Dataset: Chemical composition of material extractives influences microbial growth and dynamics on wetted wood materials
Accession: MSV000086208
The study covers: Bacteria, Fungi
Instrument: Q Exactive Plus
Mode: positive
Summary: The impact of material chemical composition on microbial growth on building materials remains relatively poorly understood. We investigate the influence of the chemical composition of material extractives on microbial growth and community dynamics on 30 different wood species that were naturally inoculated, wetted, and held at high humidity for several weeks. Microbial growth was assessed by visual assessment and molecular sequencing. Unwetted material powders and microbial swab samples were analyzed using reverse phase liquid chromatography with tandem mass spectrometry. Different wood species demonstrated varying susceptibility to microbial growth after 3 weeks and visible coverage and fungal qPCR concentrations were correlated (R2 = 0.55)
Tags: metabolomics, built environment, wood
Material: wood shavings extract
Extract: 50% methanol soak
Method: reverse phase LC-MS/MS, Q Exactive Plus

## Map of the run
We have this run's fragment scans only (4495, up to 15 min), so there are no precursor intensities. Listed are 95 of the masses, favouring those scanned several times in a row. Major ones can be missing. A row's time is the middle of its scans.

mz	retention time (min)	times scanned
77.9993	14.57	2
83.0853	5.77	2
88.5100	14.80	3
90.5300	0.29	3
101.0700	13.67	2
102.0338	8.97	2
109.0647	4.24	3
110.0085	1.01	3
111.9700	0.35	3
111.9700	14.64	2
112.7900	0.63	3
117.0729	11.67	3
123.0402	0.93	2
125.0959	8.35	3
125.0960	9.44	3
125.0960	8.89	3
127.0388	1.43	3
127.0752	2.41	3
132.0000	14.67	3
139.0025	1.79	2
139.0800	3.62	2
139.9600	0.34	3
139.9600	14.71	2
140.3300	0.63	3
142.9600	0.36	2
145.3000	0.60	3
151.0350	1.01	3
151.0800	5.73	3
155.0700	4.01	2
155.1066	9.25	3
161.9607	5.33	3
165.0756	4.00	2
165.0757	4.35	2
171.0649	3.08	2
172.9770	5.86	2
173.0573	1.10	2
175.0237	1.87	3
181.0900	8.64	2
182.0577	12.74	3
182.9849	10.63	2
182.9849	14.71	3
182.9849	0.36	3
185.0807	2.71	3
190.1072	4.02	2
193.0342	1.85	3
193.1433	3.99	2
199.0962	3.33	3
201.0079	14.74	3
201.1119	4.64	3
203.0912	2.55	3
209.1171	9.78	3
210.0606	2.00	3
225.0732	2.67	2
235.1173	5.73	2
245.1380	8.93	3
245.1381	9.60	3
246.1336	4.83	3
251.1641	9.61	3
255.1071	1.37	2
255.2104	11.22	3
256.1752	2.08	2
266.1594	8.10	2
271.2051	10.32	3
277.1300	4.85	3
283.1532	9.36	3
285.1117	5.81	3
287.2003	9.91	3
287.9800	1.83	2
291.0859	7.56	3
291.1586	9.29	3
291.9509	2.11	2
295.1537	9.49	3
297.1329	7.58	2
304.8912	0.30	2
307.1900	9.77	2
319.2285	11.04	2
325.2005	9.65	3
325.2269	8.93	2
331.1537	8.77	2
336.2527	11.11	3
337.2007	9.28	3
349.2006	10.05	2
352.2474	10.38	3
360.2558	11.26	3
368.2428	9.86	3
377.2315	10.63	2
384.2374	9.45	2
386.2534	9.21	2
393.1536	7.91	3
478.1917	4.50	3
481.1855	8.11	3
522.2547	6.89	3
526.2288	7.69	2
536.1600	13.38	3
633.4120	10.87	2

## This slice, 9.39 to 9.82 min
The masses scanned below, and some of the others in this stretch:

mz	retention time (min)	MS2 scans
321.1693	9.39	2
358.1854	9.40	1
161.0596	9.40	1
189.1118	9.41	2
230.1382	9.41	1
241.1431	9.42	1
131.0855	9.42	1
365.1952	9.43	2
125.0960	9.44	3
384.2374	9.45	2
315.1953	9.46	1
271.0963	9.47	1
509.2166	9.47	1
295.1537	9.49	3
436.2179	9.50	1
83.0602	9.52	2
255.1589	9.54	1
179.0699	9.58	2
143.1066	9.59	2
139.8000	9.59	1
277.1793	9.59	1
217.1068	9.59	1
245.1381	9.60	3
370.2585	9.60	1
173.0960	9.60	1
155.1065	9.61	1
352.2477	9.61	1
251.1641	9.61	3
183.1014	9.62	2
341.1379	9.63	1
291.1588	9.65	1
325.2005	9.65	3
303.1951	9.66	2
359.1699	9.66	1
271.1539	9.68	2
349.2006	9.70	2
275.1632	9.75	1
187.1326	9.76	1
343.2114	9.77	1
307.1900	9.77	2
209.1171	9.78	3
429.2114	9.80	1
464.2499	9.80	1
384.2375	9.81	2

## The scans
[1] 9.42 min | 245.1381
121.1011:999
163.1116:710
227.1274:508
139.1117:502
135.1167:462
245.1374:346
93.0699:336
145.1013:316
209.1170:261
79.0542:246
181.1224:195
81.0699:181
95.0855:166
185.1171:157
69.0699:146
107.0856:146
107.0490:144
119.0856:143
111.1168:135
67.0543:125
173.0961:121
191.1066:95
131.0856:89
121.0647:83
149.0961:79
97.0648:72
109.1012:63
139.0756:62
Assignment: Composition C12H21O5+; not identified further. (p = 1.00).
Annotated peaks:
- 67.0543 C5H7+
- 69.0699 C5H9+
- 79.0542 C6H7+
- 81.0699 C6H9+
- 93.0699 C7H9+
- 95.0855 C7H11+
- 97.0648 C6H9O+
- 107.0490 C7H7O+
- 107.0856 C8H11+
- 109.1012 C8H13+
- 111.1168 C8H15+
- 119.0856 C9H11+
- 121.0647 C8H9O+
- 121.1011 C9H13+
- 131.0856 C10H11+
- 135.1167 C10H15+
- 139.0756 C8H11O2+
- 139.1117 C9H15O+
- 145.1013 C11H13+
- 149.0961 C10H13O+
- 163.1116 C11H15O+
- 173.0961 C12H13O+
- 181.1224 C11H17O2+ (CH2O2 + H2O lost)
- 185.1171 C10H17O3+ (C2H4O2 lost)
- 191.1066 C12H15O2+ (3 H2O lost)
- 209.1170 C12H17O3+ (2 H2O lost)
- 227.1274 C12H19O4+ (H2O lost)
- 245.1374 C12H21O5+ (precursor)

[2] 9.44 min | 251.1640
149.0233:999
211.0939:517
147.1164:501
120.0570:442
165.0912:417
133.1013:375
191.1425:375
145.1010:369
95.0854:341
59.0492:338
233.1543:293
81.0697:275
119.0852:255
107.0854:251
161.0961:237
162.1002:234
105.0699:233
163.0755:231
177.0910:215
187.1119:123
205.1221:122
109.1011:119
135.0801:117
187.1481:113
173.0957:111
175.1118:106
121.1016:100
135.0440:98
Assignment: Likely formula C15H22O3 ([M+H]+, ion C15H23O3+). (p = 0.92).
Annotated peaks:
- 59.0492 C3H7O+
- 81.0697 C6H9+
- 95.0854 C7H11+
- 105.0699 C8H9+
- 107.0854 C8H11+
- 109.1011 C8H13+
- 119.0852 C9H11+
- 120.0570 C8H8O+•
- 121.1016 C9H13+
- 133.1013 C10H13+
- 135.0440 C8H7O2+
- 135.0801 C9H11O+
- 145.1010 C11H13+
- 147.1164 C11H15+
- 161.0961 C11H13O+ (C4H10O2 lost)
- 163.0755 C10H11O2+ (C5H12O lost)
- 165.0912 C10H13O2+ (C5H10O lost)
- 173.0957 C12H13O+
- 175.1118 C12H15O+ (C3H8O2 lost)
- 177.0910 C11H13O2+ (C4H10O lost)
- 187.1119 C13H15O+
- 187.1481 C14H19+ (CH2O2 + H2O lost)
- 191.1425 C13H19O+ (C2H4O2 lost)
- 205.1221 C13H17O2+ (C2H6O lost)
- 233.1543 C15H21O2+ (H2O lost)

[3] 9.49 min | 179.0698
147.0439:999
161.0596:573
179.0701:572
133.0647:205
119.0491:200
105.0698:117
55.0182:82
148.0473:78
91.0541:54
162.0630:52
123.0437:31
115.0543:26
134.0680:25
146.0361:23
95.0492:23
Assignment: C10H10O3, seen as [M+H]+. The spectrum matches Coniferyl aldehyde, COc1cc(C=CC=O)ccc1O (MSI level 2).
Annotated peaks:
- 55.0182 C3H3O+
- 91.0541 C7H7+ benzyl/tropylium
- 95.0492 C6H7O+ (C4H4O2 lost)
- 105.0698 C8H9+ (C2H2O3 lost)
- 115.0543 C9H7+ (CH2O2 + H2O lost)
- 119.0491 C8H7O+ (C2H4O2 lost)
- 123.0437 C7H7O2+ (*c1ccc(O)c(OC)c1)
- 133.0647 C9H9O+ (CH2O2 lost)
- 147.0439 C9H7O2+ coumaroyl acylium
- 161.0596 C10H9O2+ (H2O lost)
- 179.0701 C10H11O3+ (precursor)

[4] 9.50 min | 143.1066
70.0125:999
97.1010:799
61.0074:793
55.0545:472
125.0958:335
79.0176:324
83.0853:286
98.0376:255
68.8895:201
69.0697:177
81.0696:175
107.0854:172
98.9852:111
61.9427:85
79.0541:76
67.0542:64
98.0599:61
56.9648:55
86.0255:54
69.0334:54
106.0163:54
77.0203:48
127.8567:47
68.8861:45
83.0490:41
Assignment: Likely formula C8H14O2 ([M+H]+, ion C8H15O2+).

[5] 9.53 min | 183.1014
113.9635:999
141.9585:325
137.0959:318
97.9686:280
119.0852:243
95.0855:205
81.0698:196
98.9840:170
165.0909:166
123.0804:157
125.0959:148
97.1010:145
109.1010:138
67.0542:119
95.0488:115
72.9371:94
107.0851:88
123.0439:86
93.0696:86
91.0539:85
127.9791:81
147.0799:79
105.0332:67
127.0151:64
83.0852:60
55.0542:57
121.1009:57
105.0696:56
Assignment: Best ion formula, uncertain: C10H15O3+. (p = 0.63).
Annotated peaks:
- 55.0542 C4H7+
- 67.0542 C5H7+
- 81.0698 C6H9+
- 83.0852 C6H11+
- 91.0539 C7H7+ (C3H8O3 lost)
- 93.0696 C7H9+ (C3H6O3 lost)
- 95.0488 C6H7O+ (C4H8O2 lost)
- 95.0855 C7H11+ (C3H4O3 lost)
- 97.1010 C7H13+ (C3H2O3 lost)
- 105.0332 C7H5O+
- 105.0696 C8H9+ (C2H6O3 lost)
- 107.0851 C8H11+ (C2H4O3 lost)
- 109.1010 C8H13+ (C2H2O3 lost)
- 119.0852 C9H11+ (CH2O2 + H2O lost)
- 121.1009 C9H13+ (CH2O3 lost)
- 123.0439 C7H7O2+ (C3H8O lost)
- 123.0804 C8H11O+ (C2H4O2 lost)
- 125.0959 C8H13O+ (C2H2O2 lost)
- 137.0959 C9H13O+ (CH2O2 lost)
- 147.0799 C10H11O+ (2 H2O lost)
- 165.0909 C10H13O2+ (H2O lost)

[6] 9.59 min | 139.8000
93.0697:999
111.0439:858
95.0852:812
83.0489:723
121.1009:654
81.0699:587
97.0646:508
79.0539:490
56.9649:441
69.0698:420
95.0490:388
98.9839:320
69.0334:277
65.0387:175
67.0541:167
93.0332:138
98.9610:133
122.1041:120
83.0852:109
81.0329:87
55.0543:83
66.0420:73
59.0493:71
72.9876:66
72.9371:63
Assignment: No formula scored well. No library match.

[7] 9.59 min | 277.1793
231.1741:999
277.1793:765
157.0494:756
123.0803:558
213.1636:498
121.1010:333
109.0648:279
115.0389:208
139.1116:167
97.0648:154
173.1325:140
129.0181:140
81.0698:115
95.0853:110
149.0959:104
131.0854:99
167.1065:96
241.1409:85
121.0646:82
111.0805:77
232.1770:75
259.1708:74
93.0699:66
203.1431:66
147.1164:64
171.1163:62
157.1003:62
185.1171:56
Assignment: [M+H]+ of C17H24O3; best candidate, uncertain: 13-Keto-8(14)-Podocarpen-18-oic acid, CC1(C(=O)O)CCCC2(C)C3CCC(=O)C=C3CCC12. (p = 0.58).
Annotated peaks:
- 81.0698 C6H9+
- 93.0699 C7H9+
- 95.0853 C7H11+
- 97.0648 C6H9O+
- 109.0648 C7H9O+
- 111.0805 C7H11O+
- 115.0389 C5H7O3+
- 121.0646 C8H9O+
- 121.1010 C9H13+
- 123.0803 C8H11O+
- 131.0854 C10H11+
- 139.1116 C9H15O+
- 147.1164 C11H15+
- 149.0959 C10H13O+
- 157.1003 C12H13+
- 167.1065 C10H15O2+
- 171.1163 C13H15+
- 173.1325 C13H17+
- 185.1171 C10H17O3+ (C7H8 lost)
- 203.1431 C14H19O+ (C3H6O2 lost)
- 213.1636 C16H21+ (CH2O2 + H2O lost)
- 231.1741 C16H23O+ (CH2O2 lost)
- 277.1793 C17H25O3+ (precursor)
Structure candidates for C17H24O3 [M+H]+, most likely first:
- 13-Keto-8(14)-Podocarpen-18-oic acid, CC1(C(=O)O)CCCC2(C)C3CCC(=O)C=C3CCC12, p=58%
- CC1(C(=O)O)CCC2C(CCC3=CC(=O)CCC32C)C1, p=4%
- CC(C)=C1CC(C)(C(=O)O)C23CCCC12CC(=O)CC3, p=3%
- other, p=35%

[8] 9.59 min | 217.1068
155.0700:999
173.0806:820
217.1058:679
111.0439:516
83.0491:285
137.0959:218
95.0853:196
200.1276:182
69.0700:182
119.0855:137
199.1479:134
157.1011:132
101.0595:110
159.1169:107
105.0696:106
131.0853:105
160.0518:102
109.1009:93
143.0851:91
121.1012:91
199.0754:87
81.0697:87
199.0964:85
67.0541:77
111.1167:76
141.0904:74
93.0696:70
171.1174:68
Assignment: Composition C10H17O5+; not identified further. This scan alone may not settle the call. (p = 0.97).
Annotated peaks:
- 67.0541 C5H7+
- 69.0700 C5H9+
- 81.0697 C6H9+
- 83.0491 C5H7O+
- 93.0696 C7H9+
- 95.0853 C7H11+
- 101.0595 C5H9O2+
- 105.0696 C8H9+
- 109.1009 C8H13+
- 111.0439 C6H7O2+
- 111.1167 C8H15+
- 119.0855 C9H11+
- 121.1012 C9H13+ (CH4O5 lost)
- 137.0959 C9H13O+ (CH4O4 lost)
- 141.0904 C8H13O2+ (C2H4O3 lost)
- 155.0700 C8H11O3+ (C2H6O2 lost)
- 173.0806 C8H13O4+ (C2H4O lost)
- 199.0964 C10H15O4+ (H2O lost)
- 217.1058 C10H17O5+ (precursor)

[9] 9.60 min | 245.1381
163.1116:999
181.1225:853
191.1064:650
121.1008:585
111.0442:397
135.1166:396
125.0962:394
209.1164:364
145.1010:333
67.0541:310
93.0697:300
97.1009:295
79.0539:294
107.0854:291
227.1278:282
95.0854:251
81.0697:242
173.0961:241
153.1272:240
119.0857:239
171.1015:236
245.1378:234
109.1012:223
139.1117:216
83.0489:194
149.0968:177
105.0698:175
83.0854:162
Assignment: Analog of Dodecanedioic acid (O=C(O)CCCCCCCCCCC(=O)O); mass difference +13.9793, +O -H2. That gives C12H20O5 ([M+H]+). The link is tentative.
Annotated peaks:
- 67.0541 C5H7+
- 79.0539 C6H7+
- 81.0697 C6H9+
- 83.0489 C5H7O+
- 83.0854 C6H11+
- 93.0697 C7H9+
- 95.0854 C7H11+
- 97.1009 C7H13+
- 107.0854 C8H11+
- 109.1012 C8H13+
- 111.0442 C6H7O2+
- 121.1008 C9H13+
- 125.0962 C8H13O+
- 135.1166 C10H15+
- 139.1117 C9H15O+
- 149.0968 C10H13O+
- 163.1116 C11H15O+
- 173.0961 C12H13O+
- 181.1225 C11H17O2+ (CH2O2 + H2O lost)
- 191.1064 C12H15O2+ (3 H2O lost)
- 209.1164 C12H17O3+ (2 H2O lost)
- 227.1278 C12H19O4+ (H2O lost)
- 245.1378 C12H21O5+ (precursor)

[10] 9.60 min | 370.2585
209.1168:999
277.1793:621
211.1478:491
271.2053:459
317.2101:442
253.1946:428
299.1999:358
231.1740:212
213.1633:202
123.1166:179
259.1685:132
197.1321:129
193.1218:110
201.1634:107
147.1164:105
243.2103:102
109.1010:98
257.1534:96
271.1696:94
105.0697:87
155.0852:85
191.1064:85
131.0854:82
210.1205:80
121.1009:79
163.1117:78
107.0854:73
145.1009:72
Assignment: Likely formula C20H32O5 ([M+NH4]+, ion C20H36NO5+). (p = 0.99).
Annotated peaks:
- 105.0697 C8H9+
- 107.0854 C8H11+
- 109.1010 C8H13+
- 121.1009 C9H13+
- 123.1166 C9H15+
- 131.0854 C10H11+
- 145.1009 C11H13+
- 147.1164 C11H15+
- 155.0852 C12H11+
- 163.1117 C11H15O+
- 191.1064 C12H15O2+
- 193.1218 C12H17O2+
- 197.1321 C15H17+
- 201.1634 C15H21+
- 209.1168 C12H17O3+
- 243.2103 C18H27+
- 253.1946 C19H25+
- 257.1534 C17H21O2+
- 259.1685 C17H23O2+
- 271.1696 C18H23O2+
- 271.2053 C19H27O+
- 277.1793 C17H25O3+
- 299.1999 C20H27O2+
- 317.2101 C20H29O3+ (2 H2O + NH3 lost)

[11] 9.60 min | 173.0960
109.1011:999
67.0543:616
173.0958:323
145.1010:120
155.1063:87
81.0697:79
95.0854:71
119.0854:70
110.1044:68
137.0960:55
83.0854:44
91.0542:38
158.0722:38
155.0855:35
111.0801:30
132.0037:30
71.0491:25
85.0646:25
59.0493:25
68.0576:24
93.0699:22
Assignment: Composition C12H13O+; not identified further.

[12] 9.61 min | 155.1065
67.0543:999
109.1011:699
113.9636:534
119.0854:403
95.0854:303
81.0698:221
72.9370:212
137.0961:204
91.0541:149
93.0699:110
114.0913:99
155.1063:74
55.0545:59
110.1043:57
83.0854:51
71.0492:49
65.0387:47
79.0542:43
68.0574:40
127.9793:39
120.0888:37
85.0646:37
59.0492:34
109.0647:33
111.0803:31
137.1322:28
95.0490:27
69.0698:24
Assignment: Composition C9H15O2+; not identified further. (p = 1.00).
Annotated peaks:
- 55.0545 C4H7+
- 65.0387 C5H5+ (C4H10O2 lost)
- 67.0543 C5H7+ (C4H8O2 lost)
- 71.0492 C4H7O+ (C5H8O lost)
- 79.0542 C6H7+ (C3H8O2 lost)
- 81.0698 C6H9+ (C3H6O2 lost)
- 83.0854 C6H11+ (C3H4O2 lost)
- 91.0541 C7H7+
- 93.0699 C7H9+ (C2H6O2 lost)
- 95.0854 C7H11+ (C2H4O2 lost)
- 109.1011 C8H13+ (CH2O2 lost)
- 119.0854 C9H11+ (2 H2O lost)
- 137.0961 C9H13O+ (H2O lost)
- 155.1063 C9H15O2+ (precursor)

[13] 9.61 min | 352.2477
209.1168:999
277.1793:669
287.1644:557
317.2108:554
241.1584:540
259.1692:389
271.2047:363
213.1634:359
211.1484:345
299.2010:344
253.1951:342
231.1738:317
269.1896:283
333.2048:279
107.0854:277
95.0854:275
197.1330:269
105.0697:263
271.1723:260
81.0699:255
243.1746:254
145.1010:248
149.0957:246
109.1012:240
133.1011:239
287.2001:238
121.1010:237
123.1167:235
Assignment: Likely formula C20H30O4 ([M+NH4]+, ion C20H34NO4+). (p = 0.99).
Annotated peaks:
- 81.0699 C6H9+
- 95.0854 C7H11+
- 105.0697 C8H9+
- 107.0854 C8H11+
- 109.1012 C8H13+
- 121.1010 C9H13+
- 123.1167 C9H15+
- 133.1011 C10H13+
- 145.1010 C11H13+
- 149.0957 C10H13O+
- 209.1168 C12H17O3+
- 231.1738 C16H23O+
- 241.1584 C17H21O+
- 243.1746 C17H23O+
- 253.1951 C19H25+
- 259.1692 C17H23O2+
- 269.1896 C19H25O+
- 271.2047 C19H27O+
- 277.1793 C17H25O3+ (C3H9NO lost)
- 287.2001 C19H27O2+
- 299.2010 C20H27O2+ (2 H2O + NH3 lost)
- 317.2108 C20H29O3+ (H2O + NH3 lost)
Structure candidates for C20H30O4 [M+NH4]+, most likely first:
- 9,13-Epidioxy-8(14)-abieten-18-oic acid, CC(C)C12C=C3CCC4C(C)(C(=O)O)CCCC4(C)C3(CC1)OO2, p=26%
- CC(C)C1(O)C=C2C(=O)CC3C(C)(C(=O)O)CCCC3(C)C2CC1, p=10%
- CC(C)C1=CC23CCC4C(C)(C(=O)O)CCCC4(C)C2CC1OO3, p=8%
- CC1(C(=O)O)CCCC2(C)C3CC4OC(C)(C)C4(O)C=C3CCC12, p=8%
- CC(C)C12OC1CC1=C(CCC3C(C)(C(=O)O)CCCC13C)C2O, p=4%
- other, p=44%

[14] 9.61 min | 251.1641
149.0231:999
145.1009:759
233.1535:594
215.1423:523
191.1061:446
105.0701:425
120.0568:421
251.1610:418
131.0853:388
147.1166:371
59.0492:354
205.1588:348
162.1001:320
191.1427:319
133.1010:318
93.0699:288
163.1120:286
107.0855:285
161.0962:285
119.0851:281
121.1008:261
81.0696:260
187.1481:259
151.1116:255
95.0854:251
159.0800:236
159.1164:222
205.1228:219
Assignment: Likely formula C15H22O3 ([M+H]+, ion C15H23O3+). (p = 0.87).
Annotated peaks:
- 59.0492 C3H7O+
- 81.0696 C6H9+
- 93.0699 C7H9+
- 95.0854 C7H11+
- 105.0701 C8H9+
- 107.0855 C8H11+
- 119.0851 C9H11+
- 120.0568 C8H8O+•
- 121.1008 C9H13+
- 131.0853 C10H11+
- 133.1010 C10H13+
- 145.1009 C11H13+
- 147.1166 C11H15+
- 151.1116 C10H15O+
- 159.1164 C12H15+ (C3H8O3 lost)
- 161.0962 C11H13O+ (C4H10O2 lost)
- 163.1120 C11H15O+ (C4H8O2 lost)
- 187.1481 C14H19+ (CH2O2 + H2O lost)
- 191.1061 C12H15O2+ (C3H8O lost)
- 191.1427 C13H19O+ (C2H4O2 lost)
- 205.1228 C13H17O2+ (C2H6O lost)
- 205.1588 C14H21O+ (CH2O2 lost)
- 215.1423 C15H19O+ (2 H2O lost)
- 233.1535 C15H21O2+ (H2O lost)
- 251.1610 C15H23O3+ (precursor)

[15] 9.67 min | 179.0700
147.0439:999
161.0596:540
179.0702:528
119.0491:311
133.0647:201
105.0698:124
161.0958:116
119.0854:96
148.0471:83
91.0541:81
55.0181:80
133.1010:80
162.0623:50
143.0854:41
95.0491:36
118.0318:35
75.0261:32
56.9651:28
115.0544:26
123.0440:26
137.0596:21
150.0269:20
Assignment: [M+H]+ of Coniferyl aldehyde (C10H10O3); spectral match. COc1cc(C=CC=O)ccc1O.
Annotated peaks:
- 55.0181 C3H3O+
- 91.0541 C7H7+ benzyl/tropylium
- 95.0491 C6H7O+ (C4H4O2 lost)
- 105.0698 C8H9+ (C2H2O3 lost)
- 115.0544 C9H7+ (CH2O2 + H2O lost)
- 119.0491 C8H7O+ (C2H4O2 lost)
- 123.0440 C7H7O2+ (*c1ccc(O)c(OC)c1)
- 133.0647 C9H9O+ (CH2O2 lost)
- 137.0596 C8H9O2+ (C2H2O lost)
- 147.0439 C9H7O2+ coumaroyl acylium
- 161.0596 C10H9O2+ (H2O lost)
- 179.0702 C10H11O3+ (precursor)

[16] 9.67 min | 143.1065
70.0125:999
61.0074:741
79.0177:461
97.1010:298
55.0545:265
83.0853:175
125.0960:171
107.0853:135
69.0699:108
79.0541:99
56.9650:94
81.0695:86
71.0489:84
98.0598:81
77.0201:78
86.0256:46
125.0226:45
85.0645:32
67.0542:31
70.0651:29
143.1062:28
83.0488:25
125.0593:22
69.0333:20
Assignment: Likely formula C8H14O2 ([M+H]+, ion C8H15O2+).

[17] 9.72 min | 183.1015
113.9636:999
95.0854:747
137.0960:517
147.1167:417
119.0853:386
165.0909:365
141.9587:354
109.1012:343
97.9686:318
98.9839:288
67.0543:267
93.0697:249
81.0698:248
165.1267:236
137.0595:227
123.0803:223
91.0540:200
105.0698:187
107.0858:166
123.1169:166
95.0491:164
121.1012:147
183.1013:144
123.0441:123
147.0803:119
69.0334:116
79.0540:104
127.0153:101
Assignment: Best ion formula, uncertain: C10H15O3+. Another ion of the same compound would help confirm this. (p = 0.86).
Annotated peaks:
- 67.0543 C5H7+
- 69.0334 C4H5O+
- 79.0540 C6H7+
- 81.0698 C6H9+
- 91.0540 C7H7+ (C3H8O3 lost)
- 93.0697 C7H9+ (C3H6O3 lost)
- 95.0491 C6H7O+ (C4H8O2 lost)
- 95.0854 C7H11+ (C3H4O3 lost)
- 105.0698 C8H9+ (C2H6O3 lost)
- 107.0858 C8H11+ (C2H4O3 lost)
- 109.1012 C8H13+ (C2H2O3 lost)
- 119.0853 C9H11+ (CH2O2 + H2O lost)
- 121.1012 C9H13+ (CH2O3 lost)
- 123.0441 C7H7O2+ (C3H8O lost)
- 123.0803 C8H11O+ (C2H4O2 lost)
- 137.0595 C8H9O2+ (C2H6O lost)
- 137.0960 C9H13O+ (CH2O2 lost)
- 147.0803 C10H11O+ (2 H2O lost)
- 165.0909 C10H13O2+ (H2O lost)
- 183.1013 C10H15O3+ (precursor)

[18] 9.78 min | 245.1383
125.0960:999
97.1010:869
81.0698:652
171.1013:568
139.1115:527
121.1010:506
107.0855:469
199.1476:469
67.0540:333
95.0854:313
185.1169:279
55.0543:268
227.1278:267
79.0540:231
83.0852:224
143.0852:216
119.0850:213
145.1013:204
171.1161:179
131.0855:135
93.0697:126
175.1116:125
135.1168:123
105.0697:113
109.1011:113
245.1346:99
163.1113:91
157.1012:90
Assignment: Best ion formula, uncertain: C12H21O5+. (p = 0.88).
Annotated peaks:
- 55.0543 C4H7+
- 67.0540 C5H7+
- 79.0540 C6H7+
- 81.0698 C6H9+
- 83.0852 C6H11+
- 93.0697 C7H9+
- 95.0854 C7H11+
- 97.1010 C7H13+
- 105.0697 C8H9+
- 107.0855 C8H11+
- 109.1011 C8H13+
- 119.0850 C9H11+
- 121.1010 C9H13+
- 125.0960 C8H13O+
- 131.0855 C10H11+
- 135.1168 C10H15+
- 139.1115 C9H15O+
- 143.0852 C11H11+
- 145.1013 C11H13+
- 163.1113 C11H15O+
- 171.1013 C9H15O3+ (C3H6O2 lost)
- 185.1169 C10H17O3+ (C2H4O2 lost)
- 227.1278 C12H19O4+ (H2O lost)

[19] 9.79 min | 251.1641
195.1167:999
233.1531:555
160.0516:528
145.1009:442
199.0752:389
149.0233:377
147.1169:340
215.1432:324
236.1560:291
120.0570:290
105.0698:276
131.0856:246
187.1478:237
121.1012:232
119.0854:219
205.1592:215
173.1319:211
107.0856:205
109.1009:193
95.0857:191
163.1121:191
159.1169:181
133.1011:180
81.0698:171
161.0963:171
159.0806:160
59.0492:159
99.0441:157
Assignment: Composition C15H23O3+; not identified further. (p = 1.00).
Annotated peaks:
- 59.0492 C3H7O+
- 81.0698 C6H9+
- 95.0857 C7H11+
- 99.0441 C5H7O2+
- 105.0698 C8H9+
- 107.0856 C8H11+
- 109.1009 C8H13+
- 119.0854 C9H11+
- 120.0570 C8H8O+•
- 121.1012 C9H13+
- 131.0856 C10H11+
- 133.1011 C10H13+
- 145.1009 C11H13+
- 147.1169 C11H15+
- 159.1169 C12H15+ (C3H8O3 lost)
- 161.0963 C11H13O+ (C4H10O2 lost)
- 163.1121 C11H15O+ (C4H8O2 lost)
- 173.1319 C13H17+ (C2H6O3 lost)
- 187.1478 C14H19+ (CH2O2 + H2O lost)
- 205.1592 C14H21O+ (CH2O2 lost)
- 215.1432 C15H19O+ (2 H2O lost)
- 233.1531 C15H21O2+ (H2O lost)

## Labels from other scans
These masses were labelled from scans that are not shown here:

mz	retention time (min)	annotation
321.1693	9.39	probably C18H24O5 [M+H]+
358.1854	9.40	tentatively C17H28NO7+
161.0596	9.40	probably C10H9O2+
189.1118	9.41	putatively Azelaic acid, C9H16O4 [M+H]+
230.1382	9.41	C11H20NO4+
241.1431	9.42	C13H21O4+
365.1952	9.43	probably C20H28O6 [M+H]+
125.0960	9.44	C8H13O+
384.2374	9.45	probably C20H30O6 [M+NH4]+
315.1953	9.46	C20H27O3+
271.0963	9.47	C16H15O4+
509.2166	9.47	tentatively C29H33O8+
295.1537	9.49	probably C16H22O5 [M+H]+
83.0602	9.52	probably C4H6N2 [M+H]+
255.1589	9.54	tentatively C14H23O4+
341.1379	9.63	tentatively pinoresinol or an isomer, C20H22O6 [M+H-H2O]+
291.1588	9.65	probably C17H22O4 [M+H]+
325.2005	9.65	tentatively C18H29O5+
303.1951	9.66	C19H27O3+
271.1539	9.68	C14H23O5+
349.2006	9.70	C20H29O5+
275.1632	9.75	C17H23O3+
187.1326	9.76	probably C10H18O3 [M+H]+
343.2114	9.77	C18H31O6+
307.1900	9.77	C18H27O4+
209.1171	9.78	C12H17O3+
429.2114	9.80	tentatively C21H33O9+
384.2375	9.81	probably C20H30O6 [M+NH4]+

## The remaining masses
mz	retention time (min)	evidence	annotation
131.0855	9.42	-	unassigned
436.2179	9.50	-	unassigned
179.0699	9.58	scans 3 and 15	putatively Coniferyl aldehyde, C10H10O3 [M+H]+
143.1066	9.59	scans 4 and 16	probably C8H14O2 [M+H]+
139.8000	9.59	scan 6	unassigned
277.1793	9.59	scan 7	tentatively 13-Keto-8(14)-Podocarpen-18-oic acid, C17H24O3 [M+H]+
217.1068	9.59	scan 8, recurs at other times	probably C10H17O5+ (perhaps background, or a peak's tail)
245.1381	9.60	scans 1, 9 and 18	probably C12H20O5 [M+H]+
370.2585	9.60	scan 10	probably C20H32O5 [M+NH4]+
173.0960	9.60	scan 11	probably C12H13O+
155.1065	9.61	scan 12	C9H15O2+
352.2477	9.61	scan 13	probably C20H30O4 [M+NH4]+
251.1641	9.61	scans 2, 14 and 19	probably C15H22O3 [M+H]+
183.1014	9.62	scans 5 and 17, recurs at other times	tentatively C10H15O3+ (perhaps background, or a peak's tail)
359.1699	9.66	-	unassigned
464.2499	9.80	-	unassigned